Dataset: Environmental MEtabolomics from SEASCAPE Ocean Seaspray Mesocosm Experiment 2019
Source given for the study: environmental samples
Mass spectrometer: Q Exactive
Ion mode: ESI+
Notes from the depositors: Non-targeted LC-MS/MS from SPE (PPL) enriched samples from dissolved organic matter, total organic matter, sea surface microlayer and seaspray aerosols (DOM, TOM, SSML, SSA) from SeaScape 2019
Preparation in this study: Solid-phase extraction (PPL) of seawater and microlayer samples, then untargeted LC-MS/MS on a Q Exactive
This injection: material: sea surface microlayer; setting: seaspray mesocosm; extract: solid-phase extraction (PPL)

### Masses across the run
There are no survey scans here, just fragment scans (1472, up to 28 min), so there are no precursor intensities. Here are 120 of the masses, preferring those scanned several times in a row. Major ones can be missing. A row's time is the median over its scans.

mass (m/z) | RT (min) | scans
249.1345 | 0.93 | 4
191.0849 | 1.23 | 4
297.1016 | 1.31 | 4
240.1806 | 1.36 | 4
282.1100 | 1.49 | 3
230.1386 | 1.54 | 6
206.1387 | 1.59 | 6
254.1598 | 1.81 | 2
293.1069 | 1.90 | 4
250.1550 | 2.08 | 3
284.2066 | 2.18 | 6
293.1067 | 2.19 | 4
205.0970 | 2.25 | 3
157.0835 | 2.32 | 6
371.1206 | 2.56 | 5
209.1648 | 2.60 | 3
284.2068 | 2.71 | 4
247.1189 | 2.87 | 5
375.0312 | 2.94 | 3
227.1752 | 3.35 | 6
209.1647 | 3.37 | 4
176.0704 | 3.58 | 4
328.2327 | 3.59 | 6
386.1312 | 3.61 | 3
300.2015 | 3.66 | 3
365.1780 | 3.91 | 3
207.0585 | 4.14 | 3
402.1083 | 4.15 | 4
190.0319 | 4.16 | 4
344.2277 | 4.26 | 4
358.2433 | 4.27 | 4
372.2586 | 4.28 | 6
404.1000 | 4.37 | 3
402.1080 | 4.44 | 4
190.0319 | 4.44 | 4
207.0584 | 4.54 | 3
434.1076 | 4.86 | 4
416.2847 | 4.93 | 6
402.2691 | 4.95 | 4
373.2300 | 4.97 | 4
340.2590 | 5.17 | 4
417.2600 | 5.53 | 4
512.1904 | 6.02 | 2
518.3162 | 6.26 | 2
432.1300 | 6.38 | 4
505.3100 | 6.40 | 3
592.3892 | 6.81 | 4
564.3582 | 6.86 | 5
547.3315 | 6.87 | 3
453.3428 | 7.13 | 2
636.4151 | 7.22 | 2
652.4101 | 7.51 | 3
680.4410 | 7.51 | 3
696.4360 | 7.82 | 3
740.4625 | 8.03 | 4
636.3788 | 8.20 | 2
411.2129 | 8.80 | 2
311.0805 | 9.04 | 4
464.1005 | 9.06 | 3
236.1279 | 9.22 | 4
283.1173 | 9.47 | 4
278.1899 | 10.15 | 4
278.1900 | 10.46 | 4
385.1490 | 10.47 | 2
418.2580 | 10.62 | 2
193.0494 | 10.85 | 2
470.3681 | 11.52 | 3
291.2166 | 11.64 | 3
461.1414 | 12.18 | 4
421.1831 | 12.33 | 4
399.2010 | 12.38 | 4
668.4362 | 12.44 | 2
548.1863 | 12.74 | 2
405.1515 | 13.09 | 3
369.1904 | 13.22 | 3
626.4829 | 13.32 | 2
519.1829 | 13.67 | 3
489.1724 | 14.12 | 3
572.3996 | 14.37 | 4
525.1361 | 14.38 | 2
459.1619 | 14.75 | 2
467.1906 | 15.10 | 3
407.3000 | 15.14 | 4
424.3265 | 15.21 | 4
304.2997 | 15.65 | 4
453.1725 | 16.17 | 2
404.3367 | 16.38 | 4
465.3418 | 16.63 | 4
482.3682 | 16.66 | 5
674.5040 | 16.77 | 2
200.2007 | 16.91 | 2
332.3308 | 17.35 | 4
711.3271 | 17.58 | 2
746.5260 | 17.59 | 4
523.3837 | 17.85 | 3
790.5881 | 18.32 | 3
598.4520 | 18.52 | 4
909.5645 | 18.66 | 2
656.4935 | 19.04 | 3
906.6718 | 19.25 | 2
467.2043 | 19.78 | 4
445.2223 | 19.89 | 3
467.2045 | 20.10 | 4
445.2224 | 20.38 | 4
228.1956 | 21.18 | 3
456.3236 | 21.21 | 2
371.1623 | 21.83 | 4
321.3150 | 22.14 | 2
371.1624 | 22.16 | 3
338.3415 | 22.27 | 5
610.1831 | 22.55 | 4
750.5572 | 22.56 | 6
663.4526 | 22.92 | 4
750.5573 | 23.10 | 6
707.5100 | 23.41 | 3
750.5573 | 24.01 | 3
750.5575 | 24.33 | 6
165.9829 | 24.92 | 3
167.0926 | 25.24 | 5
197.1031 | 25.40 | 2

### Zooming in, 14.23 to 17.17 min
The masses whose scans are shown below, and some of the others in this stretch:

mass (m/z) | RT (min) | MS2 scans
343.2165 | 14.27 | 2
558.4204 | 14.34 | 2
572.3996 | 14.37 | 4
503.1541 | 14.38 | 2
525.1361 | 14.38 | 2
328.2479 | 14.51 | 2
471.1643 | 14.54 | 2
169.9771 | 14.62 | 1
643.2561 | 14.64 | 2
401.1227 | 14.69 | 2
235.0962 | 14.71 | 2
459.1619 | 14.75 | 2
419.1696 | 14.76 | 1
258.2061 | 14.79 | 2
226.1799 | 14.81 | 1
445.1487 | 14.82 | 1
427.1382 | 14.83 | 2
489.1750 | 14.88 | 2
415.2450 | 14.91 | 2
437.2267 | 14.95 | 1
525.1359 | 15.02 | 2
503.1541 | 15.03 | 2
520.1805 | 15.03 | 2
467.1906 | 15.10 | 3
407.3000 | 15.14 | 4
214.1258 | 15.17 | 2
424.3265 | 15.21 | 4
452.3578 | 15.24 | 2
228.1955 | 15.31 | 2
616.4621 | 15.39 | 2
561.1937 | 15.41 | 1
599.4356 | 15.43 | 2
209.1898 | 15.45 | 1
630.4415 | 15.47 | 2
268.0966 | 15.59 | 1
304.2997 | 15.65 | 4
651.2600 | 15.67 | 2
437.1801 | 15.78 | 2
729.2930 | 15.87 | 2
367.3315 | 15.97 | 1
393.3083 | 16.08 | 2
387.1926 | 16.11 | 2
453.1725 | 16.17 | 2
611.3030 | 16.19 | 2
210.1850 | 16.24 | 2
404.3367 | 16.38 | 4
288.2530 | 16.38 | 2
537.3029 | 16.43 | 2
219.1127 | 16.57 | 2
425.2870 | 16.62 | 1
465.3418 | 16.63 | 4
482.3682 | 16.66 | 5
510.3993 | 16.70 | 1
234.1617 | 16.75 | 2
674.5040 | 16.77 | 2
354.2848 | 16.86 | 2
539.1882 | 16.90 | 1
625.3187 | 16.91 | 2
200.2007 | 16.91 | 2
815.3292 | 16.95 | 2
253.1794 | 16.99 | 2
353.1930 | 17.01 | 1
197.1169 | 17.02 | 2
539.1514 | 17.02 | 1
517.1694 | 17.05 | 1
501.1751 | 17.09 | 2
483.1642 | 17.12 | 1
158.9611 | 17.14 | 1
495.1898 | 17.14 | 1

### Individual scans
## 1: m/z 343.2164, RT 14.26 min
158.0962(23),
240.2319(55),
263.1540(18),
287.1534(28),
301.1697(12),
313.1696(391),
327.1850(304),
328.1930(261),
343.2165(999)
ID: The ion is C24H27N2+.
Peaks: 158.0962 C11H12N+ (C13H15N lost); 263.1540 C18H19N2+ (C6H8 lost); 287.1534 C20H19N2+ (C4H8 lost); 313.1696 C22H21N2+ (C2H6 lost); 327.1850 C23H23N2+ (CH4 lost); 328.1930 C23H24N2+•; 343.2165 precursor

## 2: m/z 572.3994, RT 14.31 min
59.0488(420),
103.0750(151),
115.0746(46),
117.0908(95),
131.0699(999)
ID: C27H58NO11+; most likely C27H54O11 as [M+NH4]+. No structure assigned.
Peaks: 59.0488 C3H7O+; 103.0750 C5H11O2+; 115.0746 C6H11O2+; 117.0908 C6H13O2+; 131.0699 C6H11O3+
Structure candidates for C27H54O11 [M+NH4]+, most likely first: CC(O)COC(C)COC(C)COC(C)COC(C)COC(C)COC(C)COC(C)COC(C)C(=O)O (in silico) 0.10; CC(O)COC(C)COC(C)COC(C)C(=O)OC(C)COC(C)COC(C)COC(C)COC(C)CO 0.08; CC(O)COC(C)COC(C)COC(C)COC(C)COC(C)COC(C)COC(C)COCCC(=O)O 0.07; not listed 0.75

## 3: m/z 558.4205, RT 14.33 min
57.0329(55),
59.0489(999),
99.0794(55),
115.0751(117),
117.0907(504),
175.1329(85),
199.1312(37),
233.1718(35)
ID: Best structure, with high confidence: PPG (9), CC(O)COC(C)COC(C)COC(C)COC(C)COC(C)COC(C)COC(C)COC(C)CO (C27H56O10, [M+NH4]+).
Peaks: 57.0329 C3H5O+; 59.0489 C3H7O+; 99.0794 C6H11O+; 115.0751 C6H11O2+; 117.0907 C6H13O2+; 175.1329 C9H19O3+
Structure candidates for C27H56O10 [M+NH4]+, most likely first: PPG (9), CC(O)COC(C)COC(C)COC(C)COC(C)COC(C)COC(C)COC(C)COC(C)CO 0.96; not listed 0.04

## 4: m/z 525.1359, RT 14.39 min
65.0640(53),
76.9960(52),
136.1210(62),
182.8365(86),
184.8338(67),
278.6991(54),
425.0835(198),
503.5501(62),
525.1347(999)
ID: Tentative composition C25H26NaO11+. A better scan would help confirm this.

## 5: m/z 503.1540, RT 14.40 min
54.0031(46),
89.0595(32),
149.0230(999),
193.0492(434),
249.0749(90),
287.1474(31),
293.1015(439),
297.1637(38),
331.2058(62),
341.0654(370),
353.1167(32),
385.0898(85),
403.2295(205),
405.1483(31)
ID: The ion is C25H27O11+.
Peaks: 149.0230 C8H5O3+; 193.0492 C10H9O4+; 249.0749 C13H13O5+; 293.1015 C15H17O6+; 341.0654 C18H13O7+ (C7H14O4 lost); 385.0898 C20H17O8+ (C5H10O3 lost)

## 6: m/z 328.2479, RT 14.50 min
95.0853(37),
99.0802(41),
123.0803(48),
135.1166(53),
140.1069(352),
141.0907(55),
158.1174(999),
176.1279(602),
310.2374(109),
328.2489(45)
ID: Level 2: C18H33NO4 | [M+H]+ | CC(C)CC1NC(=O)CCCCCCCC(C)OC(=O)CC1O.
Peaks: 123.0803 C8H11O+; 135.1166 C10H15+ (C8H19NO4 lost); 140.1069 C8H14NO+ (C10H20O3 lost); 158.1174 C8H16NO2+ (C10H18O2 lost); 176.1279 C8H18NO3+ (C10H16O lost); 310.2374 C18H32NO3+ (H2O lost); 328.2489 precursor

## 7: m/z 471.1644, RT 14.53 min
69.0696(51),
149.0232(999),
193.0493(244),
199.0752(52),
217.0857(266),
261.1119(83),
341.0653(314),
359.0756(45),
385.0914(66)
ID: Tentative composition C25H27O9+. This ion alone may not settle the call.
Peaks: 69.0696 C5H9+; 149.0232 C8H5O3+; 193.0493 C10H9O4+; 199.0752 C13H11O2+; 217.0857 C13H13O3+; 261.1119 C15H17O4+; 341.0653 C18H13O7+ (C7H14O2 lost); 359.0756 C18H15O8+ (C7H12O lost); 385.0914 C20H17O8+ (C5H10O lost)

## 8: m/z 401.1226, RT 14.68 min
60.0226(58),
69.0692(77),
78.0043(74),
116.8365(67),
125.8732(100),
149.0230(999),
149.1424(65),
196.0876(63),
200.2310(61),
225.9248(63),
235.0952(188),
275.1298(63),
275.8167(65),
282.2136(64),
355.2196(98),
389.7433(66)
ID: Tentative composition C21H21O8+.
Peaks: 69.0692 C5H9+; 149.0230 C8H5O3+; 235.0952 C13H15O4+ (C8H6O4 lost)
Structure candidates for C21H20O8 [M+H]+, most likely first: CC(C)(COC(=O)c1ccccc1C(=O)O)COC(=O)c1ccccc1C(=O)O 0.13; CC(C)(COC(=O)c1cccc(C(=O)O)c1)COC(=O)c1cccc(C(=O)O)c1 0.04; CC(C)(COC(=O)c1ccc(C(=O)O)cc1)COC(=O)c1ccc(C(=O)O)cc1 0.03; not listed 0.80

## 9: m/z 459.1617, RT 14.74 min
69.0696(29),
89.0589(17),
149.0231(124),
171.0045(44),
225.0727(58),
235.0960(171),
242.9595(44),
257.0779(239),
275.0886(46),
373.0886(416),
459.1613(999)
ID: C22H28NaO9+; most likely C22H28O9 as [M+Na]+. No structure assigned.
Peaks: 69.0696 C5H9+; 149.0231 C8H5O3+; 225.0727 C9H14NaO5+; 235.0960 C13H15O4+; 257.0779 C13H14NaO4+; 275.0886 C13H16NaO5+ (C9H12O4 lost); 373.0886 C17H18NaO8+ (C5H10O lost); 459.1613 precursor

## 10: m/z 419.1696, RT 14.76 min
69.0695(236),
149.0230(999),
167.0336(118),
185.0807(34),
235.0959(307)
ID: Elutes with scan 9, and the two masses fit one molecule, C22H28O9, as [M+Na]+ there and [M+H-H2O]+ here. So this ion is probably C22H27O8+.
Peaks: 69.0695 C5H9+; 149.0230 C8H5O3+; 167.0336 C8H7O4+; 235.0959 C13H15O4+ (C9H12O4 lost)

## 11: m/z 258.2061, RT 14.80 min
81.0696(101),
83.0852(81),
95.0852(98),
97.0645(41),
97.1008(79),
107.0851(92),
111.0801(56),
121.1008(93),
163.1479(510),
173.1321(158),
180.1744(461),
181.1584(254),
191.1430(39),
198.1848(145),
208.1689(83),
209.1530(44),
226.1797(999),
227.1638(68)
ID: C14H28NO3+; most likely C14H27NO3 as [M+H]+. No structure assigned.
Peaks: 81.0696 C6H9+ (C8H19NO3 lost); 83.0852 C6H11+ (C8H17NO3 lost); 95.0852 C7H11+ (C7H17NO3 lost); 97.0645 C6H9O+ (C8H19NO2 lost); 97.1008 C7H13+ (C7H15NO3 lost); 107.0851 C8H11+; 111.0801 C7H11O+ (C7H17NO2 lost); 121.1008 C9H13+; 163.1479 C12H19+; 173.1321 C13H17+; 180.1744 C12H22N+ (C2H6O3 lost); 181.1584 C12H21O+ (C2H7NO2 lost); 198.1848 C12H24NO+ (C2H4O2 lost); 208.1689 C13H22NO+; 209.1530 C13H21O2+; 226.1797 C13H24NO2+ (CH4O lost); 227.1638 C13H23O3+ (CH5N lost)
Structure candidates for C14H27NO3 [M+H]+, most likely first: COC(=O)CCCCCCCCCCCC(N)=O (in silico) 0.09; 14-amino-14-oxotetradecanoic acid, NC(=O)CCCCCCCCCCCCC(=O)O (in silico) 0.03; not listed 0.88

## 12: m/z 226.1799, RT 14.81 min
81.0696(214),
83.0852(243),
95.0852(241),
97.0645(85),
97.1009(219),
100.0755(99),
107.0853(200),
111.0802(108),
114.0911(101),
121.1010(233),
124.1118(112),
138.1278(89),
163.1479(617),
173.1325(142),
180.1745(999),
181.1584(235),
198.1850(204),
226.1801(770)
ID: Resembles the [M+H-H2O]+ spectrum of Brassylic acid (O=C(O)CCCCCCCCCCCC(=O)O, m/z 227.1642); the precursor differs by +HN -O. (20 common, 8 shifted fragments) That gives C13H24NO2+. The scaffold is a hypothesis.
Peaks: 81.0696 C6H9+ (C7H15NO2 lost); 83.0852 C6H11+ (C7H13NO2 lost); 95.0852 C7H11+ (C6H13NO2 lost); 97.0645 C6H9O+ (C7H15NO lost); 97.1009 C7H13+ (C6H11NO2 lost); 100.0755 C5H10NO+ (C8H14O lost); 107.0853 C8H11+ (C5H13NO2 lost); 111.0802 C7H11O+ (C6H13NO lost); 114.0911 C6H12NO+ (C7H12O lost); 121.1010 C9H13+ (C4H11NO2 lost); 124.1118 C8H14N+ (C5H10O2 lost); 138.1278 C9H16N+ (C4H8O2 lost); 163.1479 C12H19+ (CH5NO2 lost); 173.1325 C13H17+ (2 H2O + NH3 lost); 180.1745 C12H22N+ (CH2O2 lost); 181.1584 C12H21O+ (CH3NO lost); 226.1801 precursor

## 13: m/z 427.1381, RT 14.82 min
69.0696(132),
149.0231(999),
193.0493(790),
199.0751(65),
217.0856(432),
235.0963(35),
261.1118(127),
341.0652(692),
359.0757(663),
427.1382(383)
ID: Tentative composition C23H23O8+.
Peaks: 69.0696 C5H9+; 149.0231 C8H5O3+; 193.0493 C10H9O4+; 199.0751 C13H11O2+; 217.0856 C13H13O3+; 261.1118 C15H17O4+ (C8H6O4 lost); 341.0652 C18H13O7+ (C5H10O lost); 359.0757 C18H15O8+ (C5H8 lost); 427.1382 precursor

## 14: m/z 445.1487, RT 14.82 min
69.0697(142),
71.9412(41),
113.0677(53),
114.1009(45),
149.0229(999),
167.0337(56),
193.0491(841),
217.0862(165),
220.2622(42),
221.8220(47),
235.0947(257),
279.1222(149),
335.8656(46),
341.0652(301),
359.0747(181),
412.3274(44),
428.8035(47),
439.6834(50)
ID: C23H25O9+; most likely C23H24O9 as [M+H]+. No structure assigned.
Peaks: 69.0697 C5H9+; 149.0229 C8H5O3+; 167.0337 C8H7O4+; 193.0491 C10H9O4+; 217.0862 C13H13O3+; 279.1222 C15H19O5+ (C8H6O4 lost); 341.0652 C18H13O7+ (C5H12O2 lost); 359.0747 C18H15O8+ (C5H10O lost)

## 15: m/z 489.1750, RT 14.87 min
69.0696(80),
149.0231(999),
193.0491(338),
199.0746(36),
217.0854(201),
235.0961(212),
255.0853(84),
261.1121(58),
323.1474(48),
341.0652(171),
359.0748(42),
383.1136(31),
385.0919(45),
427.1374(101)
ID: The ion is C25H29O10+.
Peaks: 69.0696 C5H9+; 149.0231 C8H5O3+; 193.0491 C10H9O4+; 217.0854 C13H13O3+; 235.0961 C13H15O4+; 255.0853 C12H15O6+; 261.1121 C15H17O4+; 323.1474 C17H23O6+ (C8H6O4 lost); 341.0652 C18H13O7+ (C7H16O3 lost); 359.0748 C18H15O8+ (C7H14O2 lost); 385.0919 C20H17O8+ (C5H12O2 lost); 427.1374 C23H23O8+ (C2H6O2 lost)

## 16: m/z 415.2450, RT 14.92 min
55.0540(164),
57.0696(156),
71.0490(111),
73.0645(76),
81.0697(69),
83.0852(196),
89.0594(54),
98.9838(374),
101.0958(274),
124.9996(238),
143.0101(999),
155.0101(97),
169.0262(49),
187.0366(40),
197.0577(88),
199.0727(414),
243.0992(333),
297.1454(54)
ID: C18H40O8P+; most likely C18H39O8P as [M+H]+. No structure assigned. Likely class: Organic phosphoric acids and derivatives.
Peaks: 55.0540 C4H7+; 57.0696 C4H9+; 71.0490 C4H7O+; 73.0645 C4H9O+; 81.0697 C6H9+; 83.0852 C6H11+; 89.0594 C4H9O2+; 98.9838 H4O4P+; 101.0958 C6H13O+; 124.9996 C2H6O4P+; 143.0101 C2H8O5P+; 155.0101 C3H8O5P+; 169.0262 C4H10O5P+; 187.0366 C4H12O6P+; 197.0577 C6H14O5P+; 199.0727 C6H16O5P+; 243.0992 C8H20O6P+ (C10H20O2 lost); 297.1454 C12H26O6P+ (C6H14O2 lost)

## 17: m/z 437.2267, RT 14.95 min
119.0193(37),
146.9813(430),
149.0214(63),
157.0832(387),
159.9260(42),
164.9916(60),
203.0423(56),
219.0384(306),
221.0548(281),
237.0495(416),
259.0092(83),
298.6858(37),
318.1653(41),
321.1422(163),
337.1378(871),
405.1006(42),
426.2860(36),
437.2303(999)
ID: Elutes with scan 16, and together they fit one molecule, C18H39O8P, as [M+H]+ there and [M+Na]+ here. Level 2: C18H39O8P | [M+Na]+ | C(COCCC(C)O)OP(=O)(OCCOCCCC)OCCOCCCC.
Peaks: 146.9813 C2H5NaO4P+; 157.0832 C6H14NaO3+; 164.9916 C2H7NaO5P+; 219.0384 C6H13NaO5P+; 221.0548 C6H15NaO5P+; 237.0495 C6H15NaO6P+; 321.1422 C12H27NaO6P+ (C6H12O2 lost); 337.1378 C12H27NaO7P+ (C6H12O lost); 437.2303 precursor

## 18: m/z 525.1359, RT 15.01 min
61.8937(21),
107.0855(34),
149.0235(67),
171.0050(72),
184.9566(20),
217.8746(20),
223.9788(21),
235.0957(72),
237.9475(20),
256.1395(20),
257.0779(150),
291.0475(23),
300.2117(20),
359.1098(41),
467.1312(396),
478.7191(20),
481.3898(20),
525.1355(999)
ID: C25H26NaO11+; most likely C25H26O11 as [M+Na]+. No structure assigned.
Peaks: 107.0855 C8H11+; 149.0235 C8H5O3+; 235.0957 C13H15O4+; 257.0779 C13H14NaO4+; 291.0475 C12H12NaO7+; 359.1098 C17H20NaO7+ (C8H6O4 lost); 525.1355 precursor

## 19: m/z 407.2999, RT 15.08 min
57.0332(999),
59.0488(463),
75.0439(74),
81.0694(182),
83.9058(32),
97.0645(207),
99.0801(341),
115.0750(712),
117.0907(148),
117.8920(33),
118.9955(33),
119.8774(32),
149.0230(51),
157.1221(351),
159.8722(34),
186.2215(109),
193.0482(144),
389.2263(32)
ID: Tentatively C=CCOCC(C)OCC(C)OCC(C)OCC(C)OCC(C)OCC(C)O (C21H42O7, [M+H]+). Likely class: Organooxygen compounds.
Peaks: 57.0332 C3H5O+; 59.0488 C3H7O+; 75.0439 C3H7O2+; 81.0694 C6H9+; 97.0645 C6H9O+; 99.0801 C6H11O+; 115.0750 C6H11O2+; 117.0907 C6H13O2+; 157.1221 C9H17O2+
Structure candidates for C21H42O7 [M+H]+, most likely first: C=CCOCC(C)OCC(C)OCC(C)OCC(C)OCC(C)OCC(C)O 0.54; not listed 0.46

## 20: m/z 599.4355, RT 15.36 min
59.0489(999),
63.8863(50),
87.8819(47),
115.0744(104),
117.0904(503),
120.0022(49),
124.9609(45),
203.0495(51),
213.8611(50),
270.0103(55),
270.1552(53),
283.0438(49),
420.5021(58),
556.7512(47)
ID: Tentatively PPG (10), CC(O)COC(C)COC(C)COC(C)COC(C)COC(C)COC(C)COC(C)COC(C)COC(C)CO (C30H62O11, [M+H]+). Likely class: Organooxygen compounds.
Peaks: 59.0489 C3H7O+; 115.0744 C6H11O2+; 117.0904 C6H13O2+
Structure candidates for C30H62O11 [M+H]+, most likely first: PPG (10), CC(O)COC(C)COC(C)COC(C)COC(C)COC(C)COC(C)COC(C)COC(C)COC(C)CO 0.70; CC(O)COC(C)COC(C)COC(C)COC(C)COCC(C)OCC(C)OCC(C)OCC(C)OCC(C)O 0.05; not listed 0.25

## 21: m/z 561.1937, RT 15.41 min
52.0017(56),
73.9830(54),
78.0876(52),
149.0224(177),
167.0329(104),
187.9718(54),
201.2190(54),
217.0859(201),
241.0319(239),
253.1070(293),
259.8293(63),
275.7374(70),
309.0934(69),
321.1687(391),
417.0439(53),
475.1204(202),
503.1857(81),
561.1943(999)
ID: C26H34NaO12+; most likely C26H34O12 as [M+Na]+. No structure assigned.
Peaks: 149.0224 C8H5O3+; 167.0329 C8H7O4+; 217.0859 C13H13O3+; 241.0319 C8H10NaO7+; 253.1070 C13H17O5+; 309.0934 C13H18NaO7+; 321.1687 C18H25O5+; 475.1204 C21H24NaO11+ (C5H10O lost); 503.1857 C24H32NaO10+ (C2H2O2 lost); 561.1943 precursor

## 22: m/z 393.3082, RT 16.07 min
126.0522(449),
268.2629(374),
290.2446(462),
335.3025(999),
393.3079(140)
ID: Likely Myristamidopropyl betaine, CCCCCCCCCCCCCC(=O)NCCC[N+](C)(C)CC(=O)[O-] or a close isomer (C21H42N2O3, [M+Na]+). Likely class: Carboxylic acids and derivatives.
Peaks: 126.0522 C4H9NNaO2+; 268.2629 C17H34NO+ (C4H8NNaO2 lost); 290.2446 C17H33NNaO+ (C4H9NO2 lost); 335.3025 C19H40N2NaO+ (C2H2O2 lost); 393.3079 precursor

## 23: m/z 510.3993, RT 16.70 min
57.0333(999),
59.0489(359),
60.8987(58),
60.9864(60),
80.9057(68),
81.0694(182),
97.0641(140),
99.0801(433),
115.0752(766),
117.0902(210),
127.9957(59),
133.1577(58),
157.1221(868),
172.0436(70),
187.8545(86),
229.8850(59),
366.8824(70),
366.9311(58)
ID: C26H56NO8+; most likely C26H52O8 as [M+NH4]+. No structure assigned. Likely class: Organooxygen compounds.
Peaks: 57.0333 C3H5O+; 59.0489 C3H7O+; 81.0694 C6H9+; 97.0641 C6H9O+; 99.0801 C6H11O+; 115.0752 C6H11O2+; 117.0902 C6H13O2+; 157.1221 C9H17O2+
Structure candidates for C26H52O8 [M+NH4]+, most likely first: C=CCOCC(C)OCC(C)OCC(C)OCC(C)OCC(C)OCC(C)OCC(C)OCC (in silico) 0.08; C=CCOC(C)COC(C)COC(C)COC(C)COC(C)COC(C)COC(C)COCC (in silico) 0.04; not listed 0.88

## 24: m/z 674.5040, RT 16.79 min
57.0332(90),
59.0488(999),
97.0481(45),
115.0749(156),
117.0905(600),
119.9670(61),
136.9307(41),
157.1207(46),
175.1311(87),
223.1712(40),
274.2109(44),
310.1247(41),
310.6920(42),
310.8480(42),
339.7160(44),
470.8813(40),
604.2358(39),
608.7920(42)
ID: [M+NH4]+ of C33H68O12, probably PPG (11), CC(O)COC(C)COC(C)COC(C)COC(C)COC(C)COC(C)COC(C)COC(C)COC(C)COC(C)CO. A better scan would help confirm this.
Peaks: 57.0332 C3H5O+; 59.0488 C3H7O+; 115.0749 C6H11O2+; 117.0905 C6H13O2+
Structure candidates for C33H68O12 [M+NH4]+, most likely first: PPG (11), CC(O)COC(C)COC(C)COC(C)COC(C)COC(C)COC(C)COC(C)COC(C)COC(C)COC(C)CO 0.77; not listed 0.23

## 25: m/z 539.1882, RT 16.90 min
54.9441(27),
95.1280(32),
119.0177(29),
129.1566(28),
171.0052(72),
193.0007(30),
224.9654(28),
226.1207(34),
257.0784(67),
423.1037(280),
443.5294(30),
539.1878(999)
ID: C27H32NaO10+; most likely C27H32O10 as [M+Na]+. No structure assigned. Likely class: Benzene and substituted derivatives. A better scan would help confirm this.
Peaks: 257.0784 C13H14NaO4+; 423.1037 C21H20NaO8+ (C6H12O2 lost); 539.1878 precursor

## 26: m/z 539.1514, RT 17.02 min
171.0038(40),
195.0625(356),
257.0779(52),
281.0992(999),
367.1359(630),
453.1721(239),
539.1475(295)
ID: C26H28NaO11+; most likely C26H28O11 as [M+Na]+. No structure assigned.
Peaks: 195.0625 C8H12NaO4+; 257.0779 C13H14NaO4+; 281.0992 C12H18NaO6+; 539.1475 precursor
Structure candidates for C26H28O11 [M+Na]+, most likely first: O=C1OCCOCCOCCOC(=O)c2ccccc2C(=O)OCCOCCOC(=O)c2ccccc21 (in silico) 0.10; not listed 0.90

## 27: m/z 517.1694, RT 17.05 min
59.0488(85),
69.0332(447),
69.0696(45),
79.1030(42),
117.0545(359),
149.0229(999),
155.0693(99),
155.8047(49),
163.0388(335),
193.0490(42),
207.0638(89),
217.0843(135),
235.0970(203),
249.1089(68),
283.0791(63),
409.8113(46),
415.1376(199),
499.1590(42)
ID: Elutes with scan 26, and the two masses fit one molecule, C26H28O11, as [M+Na]+ there and [M+H]+ here. The ion is then C26H29O11+.
Peaks: 59.0488 C3H7O+; 69.0332 C4H5O+; 69.0696 C5H9+; 117.0545 C5H9O3+; 149.0229 C8H5O3+; 155.0693 C8H11O3+; 163.0388 C9H7O3+; 193.0490 C10H9O4+; 207.0638 C11H11O4+; 415.1376 C22H23O8+ (C4H6O3 lost); 499.1590 C26H27O10+ (H2O lost)

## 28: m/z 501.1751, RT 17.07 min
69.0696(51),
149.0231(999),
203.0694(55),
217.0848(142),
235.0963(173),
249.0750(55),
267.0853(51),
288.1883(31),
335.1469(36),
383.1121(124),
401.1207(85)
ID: The ion is C26H29O10+.
Peaks: 69.0696 C5H9+; 149.0231 C8H5O3+; 203.0694 C12H11O3+; 217.0848 C13H13O3+; 235.0963 C13H15O4+; 249.0750 C13H13O5+; 267.0853 C13H15O6+; 383.1121 C21H19O7+ (C5H10O3 lost); 401.1207 C21H21O8+ (C5H8O2 lost)

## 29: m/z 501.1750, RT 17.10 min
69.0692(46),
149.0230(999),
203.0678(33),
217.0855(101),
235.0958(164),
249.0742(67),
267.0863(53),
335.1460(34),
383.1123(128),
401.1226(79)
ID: C26H29O10+; most likely C26H28O10 as [M+H]+. No structure assigned.
Peaks: 69.0692 C5H9+; 149.0230 C8H5O3+; 217.0855 C13H13O3+; 235.0958 C13H15O4+; 249.0742 C13H13O5+; 267.0863 C13H15O6+; 383.1123 C21H19O7+ (C5H10O3 lost); 401.1226 C21H21O8+ (C5H8O2 lost)

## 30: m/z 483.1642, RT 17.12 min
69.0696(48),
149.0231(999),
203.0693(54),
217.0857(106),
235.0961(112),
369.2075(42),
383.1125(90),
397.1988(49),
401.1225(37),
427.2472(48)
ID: Tentative composition C26H27O9+. This ion alone may not settle the call.
Peaks: 69.0696 C5H9+; 149.0231 C8H5O3+; 203.0693 C12H11O3+; 217.0857 C13H13O3+; 235.0961 C13H15O4+; 383.1125 C21H19O7+ (C5H8O2 lost)

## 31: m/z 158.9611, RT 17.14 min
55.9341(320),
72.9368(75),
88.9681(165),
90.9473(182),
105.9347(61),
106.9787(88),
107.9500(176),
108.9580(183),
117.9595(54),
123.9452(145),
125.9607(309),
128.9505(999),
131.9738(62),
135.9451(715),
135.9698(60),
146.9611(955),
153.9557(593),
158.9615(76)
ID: Likely inorganic or metal-containing ion.

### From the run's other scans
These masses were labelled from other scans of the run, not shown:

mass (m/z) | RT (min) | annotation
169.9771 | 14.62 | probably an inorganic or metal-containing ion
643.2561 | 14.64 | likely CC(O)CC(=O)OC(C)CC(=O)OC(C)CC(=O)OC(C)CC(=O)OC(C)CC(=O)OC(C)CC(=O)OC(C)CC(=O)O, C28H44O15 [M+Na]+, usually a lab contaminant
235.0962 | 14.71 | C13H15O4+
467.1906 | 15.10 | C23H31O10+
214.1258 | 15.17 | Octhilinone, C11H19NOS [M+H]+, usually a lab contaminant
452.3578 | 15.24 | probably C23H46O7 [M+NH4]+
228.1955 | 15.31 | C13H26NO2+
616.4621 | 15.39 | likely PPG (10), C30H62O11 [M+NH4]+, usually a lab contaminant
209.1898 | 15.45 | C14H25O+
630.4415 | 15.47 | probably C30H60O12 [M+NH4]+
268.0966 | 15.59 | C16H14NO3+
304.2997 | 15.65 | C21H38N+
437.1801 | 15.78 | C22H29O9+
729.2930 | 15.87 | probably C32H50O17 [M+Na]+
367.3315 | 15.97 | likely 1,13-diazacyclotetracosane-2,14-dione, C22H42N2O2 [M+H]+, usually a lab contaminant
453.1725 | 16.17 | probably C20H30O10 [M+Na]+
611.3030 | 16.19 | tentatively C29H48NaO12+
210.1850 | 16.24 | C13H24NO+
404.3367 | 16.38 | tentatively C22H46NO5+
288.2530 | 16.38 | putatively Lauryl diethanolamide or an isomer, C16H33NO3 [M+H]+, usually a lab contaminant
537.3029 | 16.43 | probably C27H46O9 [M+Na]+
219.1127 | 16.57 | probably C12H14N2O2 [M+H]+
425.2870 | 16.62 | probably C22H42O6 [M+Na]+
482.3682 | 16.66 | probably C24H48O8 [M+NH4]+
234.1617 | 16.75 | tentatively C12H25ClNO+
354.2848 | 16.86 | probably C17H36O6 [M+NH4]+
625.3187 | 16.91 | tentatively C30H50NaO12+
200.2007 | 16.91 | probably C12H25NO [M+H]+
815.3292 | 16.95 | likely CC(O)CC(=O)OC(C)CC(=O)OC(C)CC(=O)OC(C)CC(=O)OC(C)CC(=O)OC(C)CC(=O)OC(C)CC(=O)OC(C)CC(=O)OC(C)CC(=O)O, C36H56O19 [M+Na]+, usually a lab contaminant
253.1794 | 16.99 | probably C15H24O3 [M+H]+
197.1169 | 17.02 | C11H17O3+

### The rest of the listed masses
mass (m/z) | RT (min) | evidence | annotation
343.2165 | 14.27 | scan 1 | C24H27N2+
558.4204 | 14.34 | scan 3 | PPG (9), C27H56O10 [M+NH4]+, usually a lab contaminant
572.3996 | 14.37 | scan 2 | probably C27H54O11 [M+NH4]+
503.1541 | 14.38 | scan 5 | C25H27O11+
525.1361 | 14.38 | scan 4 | tentatively C25H26NaO11+
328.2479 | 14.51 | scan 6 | putatively CC(C)CC1NC(=O)CCCCCCCC(C)OC(=O)CC1O, C18H33NO4 [M+H]+
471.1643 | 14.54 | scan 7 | tentatively C25H27O9+
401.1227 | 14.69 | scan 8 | tentatively C21H21O8+
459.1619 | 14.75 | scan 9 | probably C22H28O9 [M+Na]+
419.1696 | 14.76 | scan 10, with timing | probably [M+H-H2O]+ of the molecule that gives 459.1619 (C22H28O9)
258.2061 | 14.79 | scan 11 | probably C14H27NO3 [M+H]+
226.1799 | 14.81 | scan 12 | C13H24NO2+
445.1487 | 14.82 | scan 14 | probably C23H24O9 [M+H]+
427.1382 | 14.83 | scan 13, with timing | probably [M+H-H2O]+ of the molecule that gives 445.1487 (C23H24O9)
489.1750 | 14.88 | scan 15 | C25H29O10+
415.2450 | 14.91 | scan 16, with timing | probably [M+H]+ of the molecule that gives 437.2267 (putatively CCCCOCCOP(=O)(OCCOCCCC)OCCOCCC(C)O), usually a lab contaminant
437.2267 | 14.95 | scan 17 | putatively CCCCOCCOP(=O)(OCCOCCCC)OCCOCCC(C)O, C18H39O8P [M+Na]+, usually a lab contaminant
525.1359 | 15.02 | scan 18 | probably C25H26O11 [M+Na]+
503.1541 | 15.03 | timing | probably [M+H]+ of the molecule that gives 525.1359 (C25H26O11)
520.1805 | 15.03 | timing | probably [M+NH4]+ of the molecule that gives 525.1359 (C25H26O11)
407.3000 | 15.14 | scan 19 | tentatively C=CCOCC(C)OCC(C)OCC(C)OCC(C)OCC(C)OCC(C)O, C21H42O7 [M+H]+, usually a lab contaminant
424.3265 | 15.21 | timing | probably [M+NH4]+ of the molecule that gives 407.3000 (tentatively C=CCOCC(C)OCC(C)OCC(C)OCC(C)OCC(C)OCC(C)O), usually a lab contaminant
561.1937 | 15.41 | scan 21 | probably C26H34O12 [M+Na]+
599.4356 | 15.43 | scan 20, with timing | probably [M+H]+ of the molecule that gives 616.4621 (likely PPG (10)), usually a lab contaminant
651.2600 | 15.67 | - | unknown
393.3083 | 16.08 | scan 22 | likely Myristamidopropyl betaine or an isomer, C21H42N2O3 [M+Na]+, usually a lab contaminant
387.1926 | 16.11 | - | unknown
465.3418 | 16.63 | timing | probably [M+H]+ of the molecule that gives 482.3682 (C24H48O8)
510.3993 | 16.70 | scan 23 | probably C26H52O8 [M+NH4]+
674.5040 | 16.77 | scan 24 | likely PPG (11), C33H68O12 [M+NH4]+, usually a lab contaminant
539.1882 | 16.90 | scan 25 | probably C27H32O10 [M+Na]+
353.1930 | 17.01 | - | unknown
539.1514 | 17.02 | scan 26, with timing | probably [M+Na]+ of the molecule that gives 517.1694 (C26H28O11)
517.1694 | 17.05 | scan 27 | probably C26H28O11 [M+H]+
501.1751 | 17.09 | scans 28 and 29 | probably C26H28O10 [M+H]+
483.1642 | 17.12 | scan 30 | tentatively C26H27O9+
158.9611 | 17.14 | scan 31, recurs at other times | probably an inorganic or metal-containing ion (perhaps background, or a peak's tail)
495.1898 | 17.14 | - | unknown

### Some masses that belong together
- At 14.75 min, 2 masses probably come from one molecule, C22H28O9: 459.1619 [M+Na]+ and 419.1696 [M+H-H2O]+.
- At 14.82 min, 2 masses probably come from one molecule, C23H24O9: 445.1487 [M+H]+ and 427.1382 [M+H-H2O]+.
- At 14.95 min, 2 masses probably come from one molecule, putatively CCCCOCCOP(=O)(OCCOCCCC)OCCOCCC(C)O (C18H39O8P), usually a lab contaminant: 437.2267 [M+Na]+ and 415.2450 [M+H]+.
- At 15.02 min, 3 masses probably come from one molecule, C25H26O11: 525.1359 [M+Na]+, 503.1541 [M+H]+ and 520.1805 [M+NH4]+.
- At 15.14 min, 2 masses probably come from one molecule, tentatively C=CCOCC(C)OCC(C)OCC(C)OCC(C)OCC(C)OCC(C)O (C21H42O7), usually a lab contaminant: 407.3000 [M+H]+ and 424.3265 [M+NH4]+.
- At 15.39 min, 2 masses probably come from one molecule, likely PPG (10) (C30H62O11), usually a lab contaminant: 616.4621 [M+NH4]+ and 599.4356 [M+H]+.
- At 16.66 min, 2 masses probably come from one molecule, C24H48O8: 482.3682 [M+NH4]+ and 465.3418 [M+H]+.
- At 17.05 min, 2 masses probably come from one molecule, C26H28O11: 517.1694 [M+H]+ and 539.1514 [M+Na]+.